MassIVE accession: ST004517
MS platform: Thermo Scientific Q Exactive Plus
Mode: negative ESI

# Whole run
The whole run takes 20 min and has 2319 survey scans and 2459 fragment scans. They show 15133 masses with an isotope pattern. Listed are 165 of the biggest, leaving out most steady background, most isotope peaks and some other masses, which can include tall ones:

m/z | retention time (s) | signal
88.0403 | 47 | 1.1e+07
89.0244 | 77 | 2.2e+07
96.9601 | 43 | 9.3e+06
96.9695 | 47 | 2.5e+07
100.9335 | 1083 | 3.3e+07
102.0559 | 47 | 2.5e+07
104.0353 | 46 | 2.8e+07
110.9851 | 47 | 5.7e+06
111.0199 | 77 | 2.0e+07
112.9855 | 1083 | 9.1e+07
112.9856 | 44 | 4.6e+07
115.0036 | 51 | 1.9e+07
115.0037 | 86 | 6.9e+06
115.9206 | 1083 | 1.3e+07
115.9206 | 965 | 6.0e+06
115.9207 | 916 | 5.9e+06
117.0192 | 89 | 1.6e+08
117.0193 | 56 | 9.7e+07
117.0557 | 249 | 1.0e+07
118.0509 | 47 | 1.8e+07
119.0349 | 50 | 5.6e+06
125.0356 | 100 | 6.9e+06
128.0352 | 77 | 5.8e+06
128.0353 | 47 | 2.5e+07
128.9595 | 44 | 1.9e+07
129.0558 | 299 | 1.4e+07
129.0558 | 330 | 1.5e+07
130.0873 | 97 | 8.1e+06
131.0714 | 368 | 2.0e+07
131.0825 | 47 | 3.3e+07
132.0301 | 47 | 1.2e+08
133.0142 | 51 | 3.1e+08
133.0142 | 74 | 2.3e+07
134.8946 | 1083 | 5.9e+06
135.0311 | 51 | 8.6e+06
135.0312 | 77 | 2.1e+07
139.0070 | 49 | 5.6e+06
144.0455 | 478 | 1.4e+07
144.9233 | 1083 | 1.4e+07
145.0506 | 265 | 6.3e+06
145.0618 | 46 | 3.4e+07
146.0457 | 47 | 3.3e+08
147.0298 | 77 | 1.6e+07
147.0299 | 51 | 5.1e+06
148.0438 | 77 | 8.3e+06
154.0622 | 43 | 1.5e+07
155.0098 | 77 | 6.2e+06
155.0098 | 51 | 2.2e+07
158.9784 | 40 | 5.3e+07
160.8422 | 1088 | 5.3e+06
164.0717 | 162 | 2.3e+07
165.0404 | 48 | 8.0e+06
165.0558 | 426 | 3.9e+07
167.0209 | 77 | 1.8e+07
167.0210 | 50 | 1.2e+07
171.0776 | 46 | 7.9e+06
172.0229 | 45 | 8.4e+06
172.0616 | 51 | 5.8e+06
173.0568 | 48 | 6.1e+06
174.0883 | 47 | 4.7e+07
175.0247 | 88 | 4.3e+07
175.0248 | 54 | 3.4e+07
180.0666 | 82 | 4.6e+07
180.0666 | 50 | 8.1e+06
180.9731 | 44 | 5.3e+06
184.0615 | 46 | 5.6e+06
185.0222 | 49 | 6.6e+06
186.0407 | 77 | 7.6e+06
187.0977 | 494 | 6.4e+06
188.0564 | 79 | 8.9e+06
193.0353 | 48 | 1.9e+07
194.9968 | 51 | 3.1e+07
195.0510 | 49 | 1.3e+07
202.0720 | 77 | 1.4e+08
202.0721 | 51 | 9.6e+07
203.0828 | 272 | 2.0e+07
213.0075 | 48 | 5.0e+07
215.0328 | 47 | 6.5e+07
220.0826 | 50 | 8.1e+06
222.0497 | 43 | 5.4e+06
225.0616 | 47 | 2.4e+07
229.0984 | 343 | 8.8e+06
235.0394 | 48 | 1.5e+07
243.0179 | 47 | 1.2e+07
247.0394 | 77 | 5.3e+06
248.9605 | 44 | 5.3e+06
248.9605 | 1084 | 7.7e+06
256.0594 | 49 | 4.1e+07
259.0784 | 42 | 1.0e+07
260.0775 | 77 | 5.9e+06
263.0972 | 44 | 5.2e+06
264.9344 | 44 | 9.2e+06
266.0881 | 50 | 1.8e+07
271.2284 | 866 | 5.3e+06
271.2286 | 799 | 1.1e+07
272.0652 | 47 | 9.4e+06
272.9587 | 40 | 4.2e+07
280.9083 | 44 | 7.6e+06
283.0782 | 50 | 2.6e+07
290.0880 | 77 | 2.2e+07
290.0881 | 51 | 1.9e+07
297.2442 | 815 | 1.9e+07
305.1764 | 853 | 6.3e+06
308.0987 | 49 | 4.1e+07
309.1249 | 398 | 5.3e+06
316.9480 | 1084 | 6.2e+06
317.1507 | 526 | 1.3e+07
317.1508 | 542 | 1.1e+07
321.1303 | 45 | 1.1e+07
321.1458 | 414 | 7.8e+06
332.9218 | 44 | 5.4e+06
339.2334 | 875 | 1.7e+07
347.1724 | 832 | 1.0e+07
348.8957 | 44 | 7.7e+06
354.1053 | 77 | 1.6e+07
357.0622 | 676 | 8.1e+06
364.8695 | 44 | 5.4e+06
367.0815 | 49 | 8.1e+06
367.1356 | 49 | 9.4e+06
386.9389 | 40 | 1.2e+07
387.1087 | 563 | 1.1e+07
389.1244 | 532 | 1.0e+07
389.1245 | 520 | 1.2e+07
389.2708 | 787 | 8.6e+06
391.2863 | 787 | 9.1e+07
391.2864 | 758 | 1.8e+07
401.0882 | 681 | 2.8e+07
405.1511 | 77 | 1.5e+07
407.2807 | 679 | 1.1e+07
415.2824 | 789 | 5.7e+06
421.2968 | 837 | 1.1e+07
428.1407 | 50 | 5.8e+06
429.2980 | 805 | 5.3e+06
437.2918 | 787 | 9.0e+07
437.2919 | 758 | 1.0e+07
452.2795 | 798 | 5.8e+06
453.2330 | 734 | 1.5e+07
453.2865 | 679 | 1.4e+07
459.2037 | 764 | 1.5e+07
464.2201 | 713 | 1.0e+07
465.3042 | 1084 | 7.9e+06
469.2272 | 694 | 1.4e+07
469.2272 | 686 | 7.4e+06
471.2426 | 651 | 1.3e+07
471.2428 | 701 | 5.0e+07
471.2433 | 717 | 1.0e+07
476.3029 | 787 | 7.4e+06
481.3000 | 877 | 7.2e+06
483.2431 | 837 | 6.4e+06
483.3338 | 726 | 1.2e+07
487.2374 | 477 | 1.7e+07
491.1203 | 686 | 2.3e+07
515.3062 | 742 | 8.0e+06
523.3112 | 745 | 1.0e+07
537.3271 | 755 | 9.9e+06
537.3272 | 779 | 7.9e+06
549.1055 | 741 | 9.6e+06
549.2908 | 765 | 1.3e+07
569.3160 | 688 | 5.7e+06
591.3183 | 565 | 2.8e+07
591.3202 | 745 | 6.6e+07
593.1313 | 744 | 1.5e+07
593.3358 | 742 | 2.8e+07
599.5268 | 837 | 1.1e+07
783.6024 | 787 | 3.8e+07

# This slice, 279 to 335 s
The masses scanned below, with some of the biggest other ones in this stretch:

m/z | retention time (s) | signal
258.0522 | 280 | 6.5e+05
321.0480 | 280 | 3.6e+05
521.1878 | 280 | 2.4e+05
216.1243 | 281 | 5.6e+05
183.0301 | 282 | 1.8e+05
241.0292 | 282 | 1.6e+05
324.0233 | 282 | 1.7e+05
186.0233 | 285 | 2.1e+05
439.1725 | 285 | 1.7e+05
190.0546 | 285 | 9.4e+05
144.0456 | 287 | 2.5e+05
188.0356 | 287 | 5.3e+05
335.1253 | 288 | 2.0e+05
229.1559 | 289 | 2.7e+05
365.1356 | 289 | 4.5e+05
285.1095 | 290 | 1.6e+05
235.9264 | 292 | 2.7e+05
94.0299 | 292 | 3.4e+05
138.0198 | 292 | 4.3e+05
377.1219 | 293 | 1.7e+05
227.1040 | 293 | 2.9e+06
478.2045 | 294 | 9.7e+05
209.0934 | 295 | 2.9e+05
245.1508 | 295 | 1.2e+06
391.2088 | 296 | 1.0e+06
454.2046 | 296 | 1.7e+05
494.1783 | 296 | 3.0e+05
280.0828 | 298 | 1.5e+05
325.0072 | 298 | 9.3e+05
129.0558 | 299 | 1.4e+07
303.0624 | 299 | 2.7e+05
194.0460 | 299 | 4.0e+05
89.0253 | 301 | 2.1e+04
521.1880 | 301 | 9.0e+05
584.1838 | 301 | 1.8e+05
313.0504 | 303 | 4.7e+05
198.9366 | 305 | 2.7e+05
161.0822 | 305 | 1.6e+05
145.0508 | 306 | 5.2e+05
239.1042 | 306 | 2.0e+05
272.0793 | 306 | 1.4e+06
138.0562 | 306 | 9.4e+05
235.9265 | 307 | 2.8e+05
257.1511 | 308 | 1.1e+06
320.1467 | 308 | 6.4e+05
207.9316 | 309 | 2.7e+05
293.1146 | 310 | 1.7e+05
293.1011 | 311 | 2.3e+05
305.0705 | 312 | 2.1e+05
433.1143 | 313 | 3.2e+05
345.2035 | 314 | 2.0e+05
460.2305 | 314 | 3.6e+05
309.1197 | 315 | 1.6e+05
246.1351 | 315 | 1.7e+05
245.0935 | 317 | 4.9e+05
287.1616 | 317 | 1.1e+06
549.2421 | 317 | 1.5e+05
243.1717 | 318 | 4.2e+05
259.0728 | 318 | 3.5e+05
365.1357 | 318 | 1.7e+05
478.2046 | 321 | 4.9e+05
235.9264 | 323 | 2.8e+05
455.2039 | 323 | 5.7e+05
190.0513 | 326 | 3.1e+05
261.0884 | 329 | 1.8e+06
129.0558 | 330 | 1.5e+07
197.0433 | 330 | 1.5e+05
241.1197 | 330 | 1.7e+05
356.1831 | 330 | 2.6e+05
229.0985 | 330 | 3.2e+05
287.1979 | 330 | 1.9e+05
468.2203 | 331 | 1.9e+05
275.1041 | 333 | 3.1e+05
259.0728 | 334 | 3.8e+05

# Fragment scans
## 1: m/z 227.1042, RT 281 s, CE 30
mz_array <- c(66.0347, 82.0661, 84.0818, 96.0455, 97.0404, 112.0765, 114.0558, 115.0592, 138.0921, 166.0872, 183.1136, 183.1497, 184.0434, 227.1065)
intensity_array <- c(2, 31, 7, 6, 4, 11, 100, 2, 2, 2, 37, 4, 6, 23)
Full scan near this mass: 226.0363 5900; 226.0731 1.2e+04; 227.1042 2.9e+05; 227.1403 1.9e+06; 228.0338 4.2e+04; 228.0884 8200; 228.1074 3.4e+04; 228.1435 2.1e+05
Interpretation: Ion C10H15N2O4-, likely [M-H]- of C10H16N2O4; structure open.
Peak formulas, by exact mass:
- m/z 183.1136 C9H15N2O2- (loss of CO2)
- m/z 114.0558 C5H8NO2- (loss of C5H7NO2)
- m/z 112.0765 C6H10NO- (loss of C4H5NO3)
- m/z 96.0455 C5H6NO- (loss of C5H9NO3)
- m/z 84.0818 C5H10N- (loss of C5H5NO4)
- m/z 82.0661 C5H8N- (loss of C5H7NO4)

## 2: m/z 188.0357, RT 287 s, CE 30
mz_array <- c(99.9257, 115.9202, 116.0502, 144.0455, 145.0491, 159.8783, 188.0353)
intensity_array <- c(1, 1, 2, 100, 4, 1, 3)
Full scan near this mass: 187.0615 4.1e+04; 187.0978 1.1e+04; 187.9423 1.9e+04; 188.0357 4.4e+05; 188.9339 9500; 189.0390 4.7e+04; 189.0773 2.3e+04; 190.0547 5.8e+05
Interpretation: Ion C10H6NO3-, likely [M-H]- of C10H7NO3; structure open.
Structure candidates for C10H7NO3 [M-H]-, most likely first:
- Kynurenic acid, O=C(O)c1cc(=O)c2ccccc2[nH]1: 0.36
- 4-oxo-1H-quinoline-3-carboxylic acid, O=C(O)c1cnc2ccccc2c1O: 0.04
- not listed: 0.60
Peak formulas, by exact mass:
- m/z 188.0353 C10H6NO3- (precursor)
- m/z 144.0455 C9H6NO- (loss of CO2)

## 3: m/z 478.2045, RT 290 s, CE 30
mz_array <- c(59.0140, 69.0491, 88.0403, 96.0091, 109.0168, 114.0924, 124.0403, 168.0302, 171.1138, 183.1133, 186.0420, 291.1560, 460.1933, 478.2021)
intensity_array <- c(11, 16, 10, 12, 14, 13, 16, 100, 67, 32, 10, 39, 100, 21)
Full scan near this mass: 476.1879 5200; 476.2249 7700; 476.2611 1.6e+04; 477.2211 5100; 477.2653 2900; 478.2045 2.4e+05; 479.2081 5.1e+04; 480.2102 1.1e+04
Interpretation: Ion C19H32N3O11-, likely [M-H]- of C19H33N3O11; structure open.
Peak formulas, by exact mass:
- m/z 478.2021 C19H32N3O11- (precursor)
- m/z 460.1933 C19H30N3O10- (loss of H2O)
- m/z 291.1560 C12H23N2O6- (loss of C7H9NO5)
- m/z 183.1133 C9H15N2O2-
- m/z 171.1138 C8H15N2O2-
- m/z 168.0302 C7H6NO4-
- m/z 124.0403 C6H6NO2-
- m/z 114.0924 C6H12NO-
- m/z 109.0168 C5H3NO2-•
- m/z 96.0091 C4H2NO2-
- m/z 88.0403 C3H6NO2-
- m/z 59.0140 C2H3O2-

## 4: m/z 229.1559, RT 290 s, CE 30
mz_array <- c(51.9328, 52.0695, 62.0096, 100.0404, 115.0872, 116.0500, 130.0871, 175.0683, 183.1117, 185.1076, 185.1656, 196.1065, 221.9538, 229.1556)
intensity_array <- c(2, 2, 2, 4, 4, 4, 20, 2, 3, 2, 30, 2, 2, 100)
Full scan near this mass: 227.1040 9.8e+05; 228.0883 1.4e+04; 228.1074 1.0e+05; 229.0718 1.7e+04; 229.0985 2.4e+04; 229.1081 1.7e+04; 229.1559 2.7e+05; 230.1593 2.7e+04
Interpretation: Ion C11H21N2O3-, likely [M-H]- of C11H22N2O3; structure open. Class: Carboxylic acids and derivatives.
Structure candidates for C11H22N2O3 [M-H]-, most likely first:
- Valylleucine, CC(C)CC(NC(=O)C(N)C(C)C)C(=O)O: 0.13
- ValylIsoleucine, CCC(C)C(NC(=O)C(N)C(C)C)C(=O)O: 0.09
- not listed: 0.78
Peak formulas, by exact mass:
- m/z 229.1556 C11H21N2O3- (precursor)
- m/z 185.1656 C10H21N2O- (loss of CO2)
- m/z 130.0871 C6H12NO2- (loss of C5H9NO)
- m/z 116.0500 C8H6N-
- m/z 115.0872 C5H11N2O- (loss of C6H10O2)
- m/z 100.0404 C4H6NO2- (loss of C7H15NO)

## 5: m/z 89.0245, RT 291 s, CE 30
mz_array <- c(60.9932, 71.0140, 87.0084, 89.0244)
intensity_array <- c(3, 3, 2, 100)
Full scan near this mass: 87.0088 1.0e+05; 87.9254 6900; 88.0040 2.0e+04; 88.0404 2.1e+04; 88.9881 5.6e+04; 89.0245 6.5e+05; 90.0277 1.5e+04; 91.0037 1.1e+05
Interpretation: Composition C3H5O3-; not identified further. May be an in-source fragment.
Peak formulas, by exact mass:
- m/z 89.0244 C3H5O3- (precursor)
- m/z 71.0140 C3H3O2- (loss of H2O)
- m/z 60.9932 CHO3- (loss of C2H4)

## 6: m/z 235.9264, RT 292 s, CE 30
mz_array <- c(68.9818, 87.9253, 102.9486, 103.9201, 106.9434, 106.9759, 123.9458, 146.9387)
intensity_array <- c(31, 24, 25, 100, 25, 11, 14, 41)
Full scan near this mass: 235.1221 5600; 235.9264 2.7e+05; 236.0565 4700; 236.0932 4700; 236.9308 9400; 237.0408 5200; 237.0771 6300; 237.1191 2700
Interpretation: Reads as inorganic or metal-containing ion.

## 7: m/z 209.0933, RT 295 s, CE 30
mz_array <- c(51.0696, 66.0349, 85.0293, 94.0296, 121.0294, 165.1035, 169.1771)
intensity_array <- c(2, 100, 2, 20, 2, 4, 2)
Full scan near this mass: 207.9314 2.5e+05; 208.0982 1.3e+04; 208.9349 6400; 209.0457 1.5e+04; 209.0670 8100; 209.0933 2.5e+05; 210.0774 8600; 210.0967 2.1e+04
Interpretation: Ion C10H13N2O3-, likely [M-H]- of C10H14N2O3; structure open. Class: Carboxylic acids and derivatives.
Structure candidates for C10H14N2O3 [M-H]-, most likely first:
- 3-methyl-2-(1H-pyrrole-2-carbonylamino)butanoic acid, CC(C)C(NC(=O)c1ccc[nH]1)C(=O)O: 0.40
- 1-(6-hydroxy-3-pyridyl)-4-(methylamino)butan-1-one, CNCCCC(=O)c1ccc(O)nc1O: 0.05
- CC(C)C(N)C(=O)n1cccc1C(=O)O (in silico): 0.03
- not listed: 0.52
Peak formulas, by exact mass:
- m/z 94.0296 C5H4NO- (loss of C5H9NO2)
- m/z 66.0349 C4H4N- (loss of C6H9NO3)

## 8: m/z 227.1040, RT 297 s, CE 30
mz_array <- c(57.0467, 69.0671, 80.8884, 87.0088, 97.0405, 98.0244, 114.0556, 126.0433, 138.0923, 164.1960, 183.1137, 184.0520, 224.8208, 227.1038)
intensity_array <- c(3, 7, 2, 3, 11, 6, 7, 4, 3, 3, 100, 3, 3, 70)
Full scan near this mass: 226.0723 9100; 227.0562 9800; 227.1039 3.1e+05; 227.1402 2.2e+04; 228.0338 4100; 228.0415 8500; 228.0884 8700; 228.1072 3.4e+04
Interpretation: Ion C10H15N2O4-, likely [M-H]- of C10H16N2O4; structure open.
Structure candidates for C10H16N2O4 [M-H]-, most likely first:
- CC(C)CC1NC(=O)C(CC(=O)O)NC1=O: 0.14
- 2-(5-butan-2-yl-3,6-dioxopiperazin-2-yl)acetic acid, CCC(C)C1NC(=O)C(CC(=O)O)NC1=O (in silico): 0.08
- not listed: 0.78
Peak formulas, by exact mass:
- m/z 227.1038 C10H15N2O4- (precursor)
- m/z 183.1137 C9H15N2O2- (loss of CO2)
- m/z 114.0556 C5H8NO2- (loss of C5H7NO2)
- m/z 98.0244 C4H4NO2- (loss of C6H11NO2)
- m/z 97.0405 C4H5N2O- (loss of C6H10O3)

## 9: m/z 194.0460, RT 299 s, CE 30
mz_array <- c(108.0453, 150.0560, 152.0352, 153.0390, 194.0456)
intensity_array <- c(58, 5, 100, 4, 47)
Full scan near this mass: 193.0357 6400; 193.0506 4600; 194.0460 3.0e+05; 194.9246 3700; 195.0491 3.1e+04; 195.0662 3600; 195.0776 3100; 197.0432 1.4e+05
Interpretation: Ion C9H8NO4-, likely [M-H]- of C9H9NO4; structure open.
Structure candidates for C9H9NO4 [M-H]-, most likely first:
- 4-acetamido-3-hydroxybenzoic acid, CC(=O)Nc1ccc(C(=O)O)cc1O: 0.10
- 3-Acetamido-4-hydroxybenzoic acid, CC(=O)Nc1cc(C(=O)O)ccc1O: 0.04
- not listed: 0.86
Peak formulas, by exact mass:
- m/z 194.0456 C9H8NO4- (precursor)
- m/z 152.0352 C7H6NO3- (loss of C2H2O)
- m/z 150.0560 C8H8NO2- (loss of CO2)
- m/z 108.0453 C6H6NO- (loss of C3H2O3)

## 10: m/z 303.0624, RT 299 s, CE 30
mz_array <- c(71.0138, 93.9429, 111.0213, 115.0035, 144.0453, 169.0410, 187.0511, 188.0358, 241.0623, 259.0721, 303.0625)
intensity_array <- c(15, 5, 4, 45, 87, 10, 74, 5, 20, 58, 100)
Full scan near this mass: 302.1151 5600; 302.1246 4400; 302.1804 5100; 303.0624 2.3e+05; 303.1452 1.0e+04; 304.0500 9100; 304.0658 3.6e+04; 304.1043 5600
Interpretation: Ion C14H11N2O6-, likely [M-H]- of C14H12N2O6; structure open.
Structure candidates for C14H12N2O6 [M-H]-, most likely first:
- O=C(O)CC(NC(=O)c1nc2ccccc2cc1O)C(=O)O (in silico): 0.13
- 2-(2-oxo-1,2-dihydroquinoline-4-carboxamido)succinic acid, O=C(O)CC(NC(=O)c1cc(O)nc2ccccc12)C(=O)O: 0.09
- not listed: 0.78
Peak formulas, by exact mass:
- m/z 303.0625 C14H11N2O6- (precursor)
- m/z 259.0721 C13H11N2O4- (loss of CO2)
- m/z 241.0623 C13H9N2O3- (loss of CH2O3)
- m/z 188.0358 C10H6NO3- (loss of C4H5NO3)
- m/z 187.0511 C10H7N2O2- (loss of C4H4O4)
- m/z 144.0453 C9H6NO- (loss of C5H5NO5)
- m/z 115.0035 C4H3O4- (loss of C10H8N2O2)
- m/z 71.0138 C3H3O2-

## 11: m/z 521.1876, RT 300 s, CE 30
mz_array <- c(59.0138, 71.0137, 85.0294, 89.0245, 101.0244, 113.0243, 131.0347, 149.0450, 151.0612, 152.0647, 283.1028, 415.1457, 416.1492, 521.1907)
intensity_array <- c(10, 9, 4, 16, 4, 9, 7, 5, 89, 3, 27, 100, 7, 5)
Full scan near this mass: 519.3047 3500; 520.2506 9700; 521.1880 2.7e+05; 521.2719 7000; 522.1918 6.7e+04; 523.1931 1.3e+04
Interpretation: Tentative composition C22H33O14-.
Peak formulas, by exact mass:
- m/z 521.1907 C22H33O14- (precursor)
- m/z 415.1457 C15H27O13- (loss of C7H6O)
- m/z 283.1028 C10H19O9-
- m/z 151.0612 C5H11O5-
- m/z 149.0450 C5H9O5-
- m/z 131.0347 C5H7O4-
- m/z 113.0243 C5H5O3-
- m/z 89.0245 C3H5O3-
- m/z 85.0294 C4H5O2-
- m/z 71.0137 C3H3O2-
- m/z 59.0138 C2H3O2-

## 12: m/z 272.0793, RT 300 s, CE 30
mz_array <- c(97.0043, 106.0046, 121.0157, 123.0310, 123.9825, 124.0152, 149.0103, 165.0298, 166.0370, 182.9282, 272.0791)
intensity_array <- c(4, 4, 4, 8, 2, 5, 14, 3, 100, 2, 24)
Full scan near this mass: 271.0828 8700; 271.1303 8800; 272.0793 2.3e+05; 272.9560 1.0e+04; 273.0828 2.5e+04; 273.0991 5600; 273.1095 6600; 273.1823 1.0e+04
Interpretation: Formula C12H11N5O3 ([M-H]-), rings plus double bonds: 10. No structure assigned.
Peak formulas, by exact mass:
- m/z 272.0791 C12H10N5O3- (precursor)
- m/z 166.0370 C5H4N5O2- (loss of C7H6O)
- m/z 124.0152 C4H2N3O2- (loss of C8H8N2O)
- m/z 123.0310 C4H3N4O- (loss of C8H7NO2)
- m/z 97.0043 C3HN2O2- (loss of C9H9N3O)

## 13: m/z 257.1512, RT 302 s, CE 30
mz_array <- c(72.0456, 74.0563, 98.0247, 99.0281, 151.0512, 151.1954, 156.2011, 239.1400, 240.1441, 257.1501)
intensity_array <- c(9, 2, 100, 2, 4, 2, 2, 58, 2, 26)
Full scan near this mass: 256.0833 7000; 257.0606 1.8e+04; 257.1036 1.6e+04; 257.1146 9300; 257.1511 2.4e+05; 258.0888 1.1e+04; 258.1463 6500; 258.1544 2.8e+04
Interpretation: Composition C12H21N2O4-; not identified further.
Peak formulas, by exact mass:
- m/z 257.1501 C12H21N2O4- (precursor)
- m/z 239.1400 C12H19N2O3- (loss of H2O)
- m/z 98.0247 C4H4NO2- (loss of C8H17NO2)
- m/z 72.0456 C3H6NO- (loss of C9H15NO3)

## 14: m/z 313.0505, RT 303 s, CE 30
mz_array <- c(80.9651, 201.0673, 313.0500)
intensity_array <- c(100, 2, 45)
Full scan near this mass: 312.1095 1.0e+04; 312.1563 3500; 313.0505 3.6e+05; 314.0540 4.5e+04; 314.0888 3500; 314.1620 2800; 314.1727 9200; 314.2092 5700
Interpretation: Tentative composition C12H13N2O6S-.
Peak formulas, by exact mass:
- m/z 313.0500 C12H13N2O6S- (precursor)
- m/z 80.9651 HO3S-

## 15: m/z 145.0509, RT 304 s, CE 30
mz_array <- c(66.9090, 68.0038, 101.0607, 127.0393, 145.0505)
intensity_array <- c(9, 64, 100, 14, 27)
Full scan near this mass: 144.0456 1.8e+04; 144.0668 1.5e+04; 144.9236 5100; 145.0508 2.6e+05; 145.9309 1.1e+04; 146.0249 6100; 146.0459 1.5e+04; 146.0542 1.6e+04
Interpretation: Composition C6H9O4-; not identified further.
Peak formulas, by exact mass:
- m/z 145.0505 C6H9O4- (precursor)
- m/z 127.0393 C6H7O3- (loss of H2O)
- m/z 101.0607 C5H9O2- (loss of CO2)

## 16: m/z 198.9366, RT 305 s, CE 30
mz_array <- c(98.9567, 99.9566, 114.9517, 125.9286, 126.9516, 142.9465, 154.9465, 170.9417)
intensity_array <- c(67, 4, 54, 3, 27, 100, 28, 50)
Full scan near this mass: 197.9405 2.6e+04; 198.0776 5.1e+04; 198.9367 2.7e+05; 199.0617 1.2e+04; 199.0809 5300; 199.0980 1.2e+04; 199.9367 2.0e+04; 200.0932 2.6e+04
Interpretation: Reads as inorganic or metal-containing ion.

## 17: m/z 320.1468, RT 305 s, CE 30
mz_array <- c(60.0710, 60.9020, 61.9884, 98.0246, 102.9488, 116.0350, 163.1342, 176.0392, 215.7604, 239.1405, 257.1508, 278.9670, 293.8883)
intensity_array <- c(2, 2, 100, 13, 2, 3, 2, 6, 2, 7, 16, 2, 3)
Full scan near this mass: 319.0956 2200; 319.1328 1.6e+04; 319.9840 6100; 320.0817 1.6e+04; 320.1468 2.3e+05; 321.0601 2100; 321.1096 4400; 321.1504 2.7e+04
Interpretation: Tentative composition C12H22N3O7-.
Peak formulas, by exact mass:
- m/z 98.0246 C4H4NO2-

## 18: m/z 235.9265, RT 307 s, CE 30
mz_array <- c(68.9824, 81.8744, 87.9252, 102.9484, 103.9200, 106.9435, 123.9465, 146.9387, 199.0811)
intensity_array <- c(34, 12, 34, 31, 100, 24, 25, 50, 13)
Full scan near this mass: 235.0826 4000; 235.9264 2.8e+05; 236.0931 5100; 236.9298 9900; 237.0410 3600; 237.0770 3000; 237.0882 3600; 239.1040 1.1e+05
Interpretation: Reads as inorganic or metal-containing ion.

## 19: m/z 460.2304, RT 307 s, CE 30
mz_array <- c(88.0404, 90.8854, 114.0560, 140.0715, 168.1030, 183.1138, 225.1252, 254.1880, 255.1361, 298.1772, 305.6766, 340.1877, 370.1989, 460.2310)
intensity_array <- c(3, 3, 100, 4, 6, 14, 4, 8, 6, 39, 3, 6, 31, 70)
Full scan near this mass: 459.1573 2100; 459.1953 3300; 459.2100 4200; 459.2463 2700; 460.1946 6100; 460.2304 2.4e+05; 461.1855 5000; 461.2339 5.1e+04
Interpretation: Ion C20H34N3O9-, likely [M-H]- of C20H35N3O9; structure open. Class: Carboxylic acids and derivatives.
Structure candidates for C20H35N3O9 [M-H]-, most likely first:
- CC(C)CC(NCC(=O)C(O)C(O)C(O)CO)C(=O)NC(C)C(=O)N1CCCC1C(=O)O (in silico): 0.04
- CCC(C)C(NCC(=O)C(O)C(O)C(O)CO)C(=O)NC(C)C(=O)N1CCCC1C(=O)O (in silico): 0.04
- CCC(C)C(NC(=O)C(C)NCC(=O)C(O)C(O)C(O)CO)C(=O)N1CCCC1C(=O)O (in silico): 0.04
- CC(C)CC(NC(=O)C(C)NCC(=O)C(O)C(O)C(O)CO)C(=O)N1CCCC1C(=O)O (in silico): 0.03
- not listed: 0.85
Peak formulas, by exact mass:
- m/z 460.2310 C20H34N3O9- (precursor)
- m/z 370.1989 C17H28N3O6- (loss of C3H6O3)
- m/z 340.1877 C16H26N3O5- (loss of C4H8O4)
- m/z 298.1772 C14H24N3O4- (loss of C6H10O5)
- m/z 254.1880 C13H24N3O2-
- m/z 225.1252 C11H17N2O3-
- m/z 183.1138 C9H15N2O2-
- m/z 168.1030 C9H14NO2-
- m/z 114.0560 C5H8NO2-

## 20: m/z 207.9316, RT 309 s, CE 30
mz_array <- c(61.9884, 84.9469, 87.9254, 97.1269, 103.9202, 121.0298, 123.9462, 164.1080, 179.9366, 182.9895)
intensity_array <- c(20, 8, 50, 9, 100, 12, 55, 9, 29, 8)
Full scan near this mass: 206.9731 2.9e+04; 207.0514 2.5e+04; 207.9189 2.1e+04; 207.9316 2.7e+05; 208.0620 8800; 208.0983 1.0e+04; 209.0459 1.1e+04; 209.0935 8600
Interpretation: Reads as inorganic or metal-containing ion.

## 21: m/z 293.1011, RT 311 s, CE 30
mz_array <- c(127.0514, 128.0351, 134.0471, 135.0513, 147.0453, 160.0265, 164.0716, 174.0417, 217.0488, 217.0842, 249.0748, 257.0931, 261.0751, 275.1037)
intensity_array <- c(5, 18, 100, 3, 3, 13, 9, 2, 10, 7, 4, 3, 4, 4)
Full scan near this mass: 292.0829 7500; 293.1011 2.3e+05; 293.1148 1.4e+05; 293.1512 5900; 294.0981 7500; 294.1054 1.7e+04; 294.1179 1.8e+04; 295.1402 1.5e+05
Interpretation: Ion C11H13N6O4-, likely [M-H]- of C11H14N6O4; structure open.
Structure candidates for C11H14N6O4 [M-H]-, most likely first:
- COC(=O)C(NC(=O)Nc1ncnc2nc[nH]c12)C(C)O (in silico): 0.22
- not listed: 0.78
Peak formulas, by exact mass:
- m/z 249.0748 C9H9N6O3- (loss of C2H4O)
- m/z 217.0842 C9H9N6O- (loss of C2H4O3)
- m/z 217.0488 C10H7N3O3-•
- m/z 134.0471 C5H4N5- (loss of C6H9NO4)
- m/z 128.0351 C5H6NO3- (loss of C6H7N5O)
- m/z 127.0514 C5H7N2O2- (loss of C6H6N4O2)

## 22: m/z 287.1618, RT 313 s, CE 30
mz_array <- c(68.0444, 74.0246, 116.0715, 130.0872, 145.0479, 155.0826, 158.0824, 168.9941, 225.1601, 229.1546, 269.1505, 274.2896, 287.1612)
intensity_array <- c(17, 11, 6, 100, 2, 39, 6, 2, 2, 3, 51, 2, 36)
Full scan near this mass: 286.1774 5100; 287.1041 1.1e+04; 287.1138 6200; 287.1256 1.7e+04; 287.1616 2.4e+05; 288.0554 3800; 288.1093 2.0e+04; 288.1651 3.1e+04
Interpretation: Ion C13H23N2O5-, likely [M-H]- of C13H24N2O5; structure open. Class: Carboxylic acids and derivatives.
Peak formulas, by exact mass:
- m/z 287.1612 C13H23N2O5- (precursor)
- m/z 269.1505 C13H21N2O4- (loss of H2O)
- m/z 158.0824 C7H12NO3- (loss of C6H11NO2)
- m/z 155.0826 C7H11N2O2- (loss of C6H12O3)
- m/z 130.0872 C6H12NO2- (loss of C7H11NO3)
- m/z 116.0715 C5H10NO2- (loss of C8H13NO3)
- m/z 74.0246 C2H4NO2-

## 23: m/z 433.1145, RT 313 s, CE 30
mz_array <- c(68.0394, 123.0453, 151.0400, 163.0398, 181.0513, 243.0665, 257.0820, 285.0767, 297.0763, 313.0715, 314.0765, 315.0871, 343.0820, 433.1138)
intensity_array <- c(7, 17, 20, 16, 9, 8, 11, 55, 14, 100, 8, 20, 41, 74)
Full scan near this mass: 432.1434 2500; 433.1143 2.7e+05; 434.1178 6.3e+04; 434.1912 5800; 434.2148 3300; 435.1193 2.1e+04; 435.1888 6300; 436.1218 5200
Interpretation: Ion C21H21O10-, likely [M-H]- of C21H22O10; structure open.
Peak formulas, by exact mass:
- m/z 433.1138 C21H21O10- (precursor)
- m/z 343.0820 C18H15O7- (loss of C3H6O3)
- m/z 315.0871 C17H15O6- (loss of C4H6O4)
- m/z 313.0715 C17H13O6- (loss of C4H8O4)
- m/z 297.0763 C17H13O5- (loss of C4H8O5)
- m/z 285.0767 C16H13O5- (loss of C5H8O5)
- m/z 257.0820 C15H13O4- (loss of C6H8O6)
- m/z 243.0665 C14H11O4- (loss of C7H10O6)
- m/z 181.0513 C9H9O4-
- m/z 163.0398 C9H7O3-
- m/z 151.0400 C8H7O3-
- m/z 123.0453 C7H7O2-

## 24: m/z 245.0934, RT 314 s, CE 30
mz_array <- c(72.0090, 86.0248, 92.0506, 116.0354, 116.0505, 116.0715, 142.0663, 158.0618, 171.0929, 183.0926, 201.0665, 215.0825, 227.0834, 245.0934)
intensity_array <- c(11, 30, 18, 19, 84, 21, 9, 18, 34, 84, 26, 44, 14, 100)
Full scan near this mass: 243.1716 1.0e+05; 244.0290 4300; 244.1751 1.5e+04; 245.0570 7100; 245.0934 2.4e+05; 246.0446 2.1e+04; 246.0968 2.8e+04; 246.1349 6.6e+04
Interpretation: Ion C13H13N2O3-, likely [M-H]- of C13H14N2O3; structure open.
Structure candidates for C13H14N2O3 [M-H]-, most likely first:
- O=C(O)C1Cc2c([nH]c3ccccc23)C(CO)N1: 0.38
- O=C(O)C(Cc1c[nH]c2ccccc12)N=CCO: 0.06
- not listed: 0.56
Peak formulas, by exact mass:
- m/z 245.0934 C13H13N2O3- (precursor)
- m/z 215.0825 C12H11N2O2- (loss of CH2O)
- m/z 201.0665 C11H9N2O2- (loss of C2H4O)
- m/z 183.0926 C12H11N2- (loss of CH2O3)
- m/z 171.0929 C11H11N2- (loss of C2H2O3)
- m/z 158.0618 C10H8NO- (loss of C3H5NO2)
- m/z 142.0663 C10H8N- (loss of C3H5NO3)
- m/z 116.0505 C8H6N- (loss of C5H7NO3)
- m/z 116.0354 C4H6NO3- (loss of C9H7N)
- m/z 92.0506 C6H6N- (loss of C7H7NO3)
- m/z 86.0248 C3H4NO2- (loss of C10H9NO)
- m/z 72.0090 C2H2NO2- (loss of C11H11NO)

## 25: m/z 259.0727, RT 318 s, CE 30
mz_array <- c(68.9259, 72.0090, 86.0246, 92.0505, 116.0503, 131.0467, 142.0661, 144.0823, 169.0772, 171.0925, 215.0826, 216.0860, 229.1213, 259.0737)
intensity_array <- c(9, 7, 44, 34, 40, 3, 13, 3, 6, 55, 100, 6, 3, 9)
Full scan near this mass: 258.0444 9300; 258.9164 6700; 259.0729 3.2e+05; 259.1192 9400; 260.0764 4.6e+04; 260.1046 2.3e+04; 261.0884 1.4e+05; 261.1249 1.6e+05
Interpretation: Tentatively O=C(O)C1Cc2c([nH]c3ccccc23)C(C(=O)O)N1 (C13H12N2O4, [M-H]-).
Structure candidates for C13H12N2O4 [M-H]-, most likely first:
- O=C(O)C1Cc2c([nH]c3ccccc23)C(C(=O)O)N1: 0.64
- not listed: 0.36
Peak formulas, by exact mass:
- m/z 259.0737 C13H11N2O4- (precursor)
- m/z 215.0826 C12H11N2O2- (loss of CO2)
- m/z 171.0925 C11H11N2- (loss of C2O4)
- m/z 169.0772 C11H9N2- (loss of C2H2O4)
- m/z 142.0661 C10H8N- (loss of C3H3NO4)
- m/z 116.0503 C8H6N- (loss of C5H5NO4)
- m/z 92.0505 C6H6N- (loss of C7H5NO4)
- m/z 86.0246 C3H4NO2- (loss of C10H7NO2)
- m/z 72.0090 C2H2NO2- (loss of C11H9NO2)

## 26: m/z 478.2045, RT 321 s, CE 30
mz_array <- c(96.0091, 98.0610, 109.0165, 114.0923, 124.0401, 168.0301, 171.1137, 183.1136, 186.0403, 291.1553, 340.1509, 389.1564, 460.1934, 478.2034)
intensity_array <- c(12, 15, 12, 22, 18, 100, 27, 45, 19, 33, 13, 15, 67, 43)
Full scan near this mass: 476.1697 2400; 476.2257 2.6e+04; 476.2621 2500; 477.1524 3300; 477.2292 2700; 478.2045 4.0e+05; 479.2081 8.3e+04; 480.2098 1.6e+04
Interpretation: Ion C19H32N3O11-, likely [M-H]- of C19H33N3O11; structure open.
Peak formulas, by exact mass:
- m/z 478.2034 C19H32N3O11- (precursor)
- m/z 460.1934 C19H30N3O10- (loss of H2O)
- m/z 389.1564 C16H25N2O9- (loss of C3H7NO2)
- m/z 340.1509 C15H22N3O6- (loss of C4H10O5)
- m/z 291.1553 C12H23N2O6- (loss of C7H9NO5)
- m/z 186.0403 C7H8NO5-
- m/z 183.1136 C9H15N2O2-
- m/z 171.1137 C8H15N2O2-
- m/z 168.0301 C7H6NO4-
- m/z 124.0401 C6H6NO2-
- m/z 114.0923 C6H12NO-
- m/z 109.0165 C5H3NO2-•
- m/z 98.0610 C5H8NO-
- m/z 96.0091 C4H2NO2-

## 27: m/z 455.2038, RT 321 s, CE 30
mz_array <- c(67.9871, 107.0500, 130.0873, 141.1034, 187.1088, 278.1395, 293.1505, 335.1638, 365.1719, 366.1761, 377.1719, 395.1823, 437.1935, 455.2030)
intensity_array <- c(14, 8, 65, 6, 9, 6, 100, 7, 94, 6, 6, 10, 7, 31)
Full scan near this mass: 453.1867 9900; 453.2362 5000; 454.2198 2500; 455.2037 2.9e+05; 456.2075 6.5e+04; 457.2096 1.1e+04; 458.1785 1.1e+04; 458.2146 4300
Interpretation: Composition C21H31N2O9-; not identified further.
Peak formulas, by exact mass:
- m/z 455.2030 C21H31N2O9- (precursor)
- m/z 437.1935 C21H29N2O8- (loss of H2O)
- m/z 395.1823 C19H27N2O7- (loss of C2H4O2)
- m/z 377.1719 C19H25N2O6- (loss of C2H6O3)
- m/z 365.1719 C18H25N2O6- (loss of C3H6O3)
- m/z 293.1505 C15H21N2O4- (loss of C6H10O5)
- m/z 278.1395 C15H20NO4- (loss of C6H11NO5)
- m/z 187.1088 C8H15N2O3-
- m/z 141.1034 C7H13N2O-
- m/z 130.0873 C6H12NO2-
- m/z 107.0500 C7H7O-

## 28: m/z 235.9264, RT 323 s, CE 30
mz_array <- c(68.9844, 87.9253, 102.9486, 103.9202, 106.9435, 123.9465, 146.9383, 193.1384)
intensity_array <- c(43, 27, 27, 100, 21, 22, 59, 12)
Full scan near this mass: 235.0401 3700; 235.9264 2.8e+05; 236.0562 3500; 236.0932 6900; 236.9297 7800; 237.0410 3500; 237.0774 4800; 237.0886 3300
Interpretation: Reads as inorganic or metal-containing ion.

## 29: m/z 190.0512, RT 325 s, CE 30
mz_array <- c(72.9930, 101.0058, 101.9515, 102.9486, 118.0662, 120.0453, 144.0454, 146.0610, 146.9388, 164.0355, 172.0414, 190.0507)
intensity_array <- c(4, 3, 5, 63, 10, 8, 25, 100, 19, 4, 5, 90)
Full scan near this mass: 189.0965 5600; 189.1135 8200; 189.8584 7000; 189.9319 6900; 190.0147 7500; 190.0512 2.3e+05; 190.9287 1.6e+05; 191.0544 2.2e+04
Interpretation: Composition C10H8NO3-; not identified further.
Peak formulas, by exact mass:
- m/z 190.0507 C10H8NO3- (precursor)
- m/z 146.0610 C9H8NO- (loss of CO2)
- m/z 144.0454 C9H6NO- (loss of CH2O2)
- m/z 120.0453 C7H6NO- (loss of C3H2O2)
- m/z 118.0662 C8H8N- (loss of C2O3)

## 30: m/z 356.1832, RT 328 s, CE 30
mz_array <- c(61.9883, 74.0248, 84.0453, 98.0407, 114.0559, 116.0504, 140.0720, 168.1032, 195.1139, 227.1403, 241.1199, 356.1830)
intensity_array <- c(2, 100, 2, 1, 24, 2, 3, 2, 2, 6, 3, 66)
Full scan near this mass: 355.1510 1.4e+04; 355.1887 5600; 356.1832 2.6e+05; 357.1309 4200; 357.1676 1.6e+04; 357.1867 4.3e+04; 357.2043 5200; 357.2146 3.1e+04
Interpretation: Ion C16H26N3O6-, likely [M-H]- of C16H27N3O6; structure open.
Peak formulas, by exact mass:
- m/z 356.1830 C16H26N3O6- (precursor)
- m/z 227.1403 C11H19N2O3- (loss of C5H7NO3)
- m/z 114.0559 C5H8NO2-
- m/z 74.0248 C2H4NO2-

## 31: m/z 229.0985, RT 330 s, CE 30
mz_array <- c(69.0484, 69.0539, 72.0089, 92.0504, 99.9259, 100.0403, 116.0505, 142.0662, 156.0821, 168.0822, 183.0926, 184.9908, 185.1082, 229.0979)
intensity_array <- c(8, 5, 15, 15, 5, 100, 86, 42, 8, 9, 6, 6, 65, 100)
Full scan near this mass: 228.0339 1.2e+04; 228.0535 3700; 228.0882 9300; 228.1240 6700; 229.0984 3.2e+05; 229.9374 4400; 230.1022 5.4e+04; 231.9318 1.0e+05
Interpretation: Neutral formula C13H14N2O2 ([M-H]-); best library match Tetrahydroharman-3-carboxylic acid, SMILES CC1NC(C(=O)O)Cc2c1[nH]c1ccccc21. Regioisomers cannot be ruled out by MS2.
Peak formulas, by exact mass:
- m/z 229.0979 C13H13N2O2- (precursor)
- m/z 185.1082 C12H13N2- (loss of CO2)
- m/z 183.0926 C12H11N2- (loss of CH2O2)
- m/z 168.0822 C12H10N- (loss of CH3NO2)
- m/z 156.0821 C11H10N- (loss of C2H3NO2)
- m/z 142.0662 C10H8N- (loss of C3H5NO2)
- m/z 116.0505 C8H6N- (loss of C5H7NO2)
- m/z 100.0403 C4H6NO2- (loss of C9H7N)
- m/z 92.0504 C6H6N- (loss of C7H7NO2)
- m/z 72.0089 C2H2NO2- (loss of C11H11N)

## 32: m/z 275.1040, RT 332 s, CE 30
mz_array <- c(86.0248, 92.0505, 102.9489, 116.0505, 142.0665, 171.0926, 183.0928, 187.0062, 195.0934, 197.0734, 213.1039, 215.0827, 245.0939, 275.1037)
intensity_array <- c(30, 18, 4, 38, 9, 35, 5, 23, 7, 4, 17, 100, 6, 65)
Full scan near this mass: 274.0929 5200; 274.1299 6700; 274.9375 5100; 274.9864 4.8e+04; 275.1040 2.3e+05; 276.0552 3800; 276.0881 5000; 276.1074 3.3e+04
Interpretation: Tentative composition C14H15N2O4-.
Peak formulas, by exact mass:
- m/z 275.1037 C14H15N2O4- (precursor)
- m/z 245.0939 C13H13N2O3- (loss of CH2O)
- m/z 215.0827 C12H11N2O2- (loss of C2H4O2)
- m/z 213.1039 C13H13N2O- (loss of CH2O3)
- m/z 195.0934 C13H11N2- (loss of CH4O4)
- m/z 183.0928 C12H11N2- (loss of C2H4O4)
- m/z 171.0926 C11H11N2- (loss of C3H4O4)
- m/z 142.0665 C10H8N- (loss of C4H7NO4)
- m/z 116.0505 C8H6N- (loss of C6H9NO4)
- m/z 92.0505 C6H6N- (loss of C8H9NO4)
- m/z 86.0248 C3H4NO2- (loss of C11H11NO2)

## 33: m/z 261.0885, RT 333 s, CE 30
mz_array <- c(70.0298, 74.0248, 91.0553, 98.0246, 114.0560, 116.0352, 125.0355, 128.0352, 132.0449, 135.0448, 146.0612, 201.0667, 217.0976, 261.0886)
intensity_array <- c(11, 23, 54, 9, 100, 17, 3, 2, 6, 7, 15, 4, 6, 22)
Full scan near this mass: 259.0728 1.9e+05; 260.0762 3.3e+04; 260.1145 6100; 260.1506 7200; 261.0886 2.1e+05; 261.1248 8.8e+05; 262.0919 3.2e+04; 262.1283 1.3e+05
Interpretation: Composition C13H13N2O4-; not identified further. Class: Carboxylic acids and derivatives.
Peak formulas, by exact mass:
- m/z 261.0886 C13H13N2O4- (precursor)
- m/z 217.0976 C12H13N2O2- (loss of CO2)
- m/z 146.0612 C9H8NO- (loss of C4H5NO3)
- m/z 135.0448 C8H7O2- (loss of C5H6N2O2)
- m/z 132.0449 C8H6NO- (loss of C5H7NO3)
- m/z 116.0352 C4H6NO3- (loss of C9H7NO)
- m/z 114.0560 C5H8NO2- (loss of C8H5NO2)
- m/z 98.0246 C4H4NO2- (loss of C9H9NO2)
- m/z 91.0553 C7H7- (loss of C6H6N2O4)
- m/z 74.0248 C2H4NO2- (loss of C11H9NO2)
- m/z 70.0298 C3H4NO- (loss of C10H9NO3)

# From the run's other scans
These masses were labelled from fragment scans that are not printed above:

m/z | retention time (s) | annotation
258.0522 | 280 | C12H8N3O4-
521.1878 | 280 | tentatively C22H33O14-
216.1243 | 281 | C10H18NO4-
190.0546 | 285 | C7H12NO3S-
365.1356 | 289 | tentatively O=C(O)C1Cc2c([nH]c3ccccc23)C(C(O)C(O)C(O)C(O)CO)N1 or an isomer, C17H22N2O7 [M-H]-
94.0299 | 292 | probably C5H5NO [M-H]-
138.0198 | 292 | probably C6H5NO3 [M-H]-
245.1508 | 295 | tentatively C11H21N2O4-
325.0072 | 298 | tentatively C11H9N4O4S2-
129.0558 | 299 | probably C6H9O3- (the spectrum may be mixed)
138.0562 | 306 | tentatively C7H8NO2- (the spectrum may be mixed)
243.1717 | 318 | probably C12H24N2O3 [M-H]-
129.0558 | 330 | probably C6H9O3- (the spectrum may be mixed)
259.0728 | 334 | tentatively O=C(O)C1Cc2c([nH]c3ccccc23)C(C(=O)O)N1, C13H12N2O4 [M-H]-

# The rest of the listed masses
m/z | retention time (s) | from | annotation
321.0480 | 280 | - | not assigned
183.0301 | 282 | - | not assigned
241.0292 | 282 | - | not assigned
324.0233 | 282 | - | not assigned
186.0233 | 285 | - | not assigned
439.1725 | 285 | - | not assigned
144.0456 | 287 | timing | probably an in-source fragment of the molecule that gives 188.0356 (C10H7NO3)
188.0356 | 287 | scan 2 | probably C10H7NO3 [M-H]-
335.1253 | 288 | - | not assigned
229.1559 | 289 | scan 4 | probably C11H22N2O3 [M-H]-
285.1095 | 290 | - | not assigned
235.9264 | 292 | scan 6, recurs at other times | probably an inorganic or metal-containing ion (perhaps background, or a peak's tail)
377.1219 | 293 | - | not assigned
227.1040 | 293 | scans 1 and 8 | probably C10H16N2O4 [M-H]-
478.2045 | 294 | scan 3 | probably C19H33N3O11 [M-H]-
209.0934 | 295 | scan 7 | probably C10H14N2O3 [M-H]-
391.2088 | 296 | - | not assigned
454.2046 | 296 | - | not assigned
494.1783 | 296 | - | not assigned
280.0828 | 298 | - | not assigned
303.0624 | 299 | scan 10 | probably C14H12N2O6 [M-H]-
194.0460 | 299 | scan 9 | probably C9H9NO4 [M-H]-
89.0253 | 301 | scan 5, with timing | C3H5O3-, probably an in-source fragment of the molecule that gives 521.1880 (tentatively C22H33O14-)
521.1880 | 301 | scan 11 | tentatively C22H33O14-
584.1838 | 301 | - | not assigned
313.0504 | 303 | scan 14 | tentatively C12H13N2O6S-
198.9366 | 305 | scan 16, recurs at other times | probably an inorganic or metal-containing ion (perhaps background, or a peak's tail)
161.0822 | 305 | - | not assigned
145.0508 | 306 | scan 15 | C6H9O4-
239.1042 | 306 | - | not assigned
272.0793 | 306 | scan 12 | probably C12H11N5O3 [M-H]-
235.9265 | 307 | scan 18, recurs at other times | probably an inorganic or metal-containing ion (perhaps background, or a peak's tail)
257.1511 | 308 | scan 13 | C12H21N2O4-
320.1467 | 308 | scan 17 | tentatively C12H22N3O7-
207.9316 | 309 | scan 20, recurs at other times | probably an inorganic or metal-containing ion (perhaps background, or a peak's tail)
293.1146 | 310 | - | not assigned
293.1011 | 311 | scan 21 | probably C11H14N6O4 [M-H]-
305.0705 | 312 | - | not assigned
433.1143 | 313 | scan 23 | probably C21H22O10 [M-H]-
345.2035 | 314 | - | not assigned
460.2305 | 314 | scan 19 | probably C20H35N3O9 [M-H]-
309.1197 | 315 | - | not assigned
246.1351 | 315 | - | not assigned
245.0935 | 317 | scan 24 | probably C13H14N2O3 [M-H]-
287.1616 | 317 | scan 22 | probably C13H24N2O5 [M-H]-
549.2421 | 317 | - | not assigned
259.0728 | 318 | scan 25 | tentatively O=C(O)C1Cc2c([nH]c3ccccc23)C(C(=O)O)N1, C13H12N2O4 [M-H]-
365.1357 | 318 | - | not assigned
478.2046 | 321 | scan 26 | probably C19H33N3O11 [M-H]-
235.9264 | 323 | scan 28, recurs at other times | probably an inorganic or metal-containing ion (perhaps background, or a peak's tail)
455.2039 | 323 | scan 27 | C21H31N2O9-
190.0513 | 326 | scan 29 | C10H8NO3-
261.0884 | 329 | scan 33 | C13H13N2O4-
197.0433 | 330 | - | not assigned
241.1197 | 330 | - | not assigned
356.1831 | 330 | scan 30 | probably C16H27N3O6 [M-H]-
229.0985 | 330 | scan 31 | putatively Tetrahydroharman-3-carboxylic acid, C13H14N2O2 [M-H]-
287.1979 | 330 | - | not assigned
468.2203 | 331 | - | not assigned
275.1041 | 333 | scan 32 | tentatively C14H15N2O4-

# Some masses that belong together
- At 287 s, 2 masses probably come from one molecule, C10H7NO3: 188.0356 [M-H]- and 144.0456 fragment.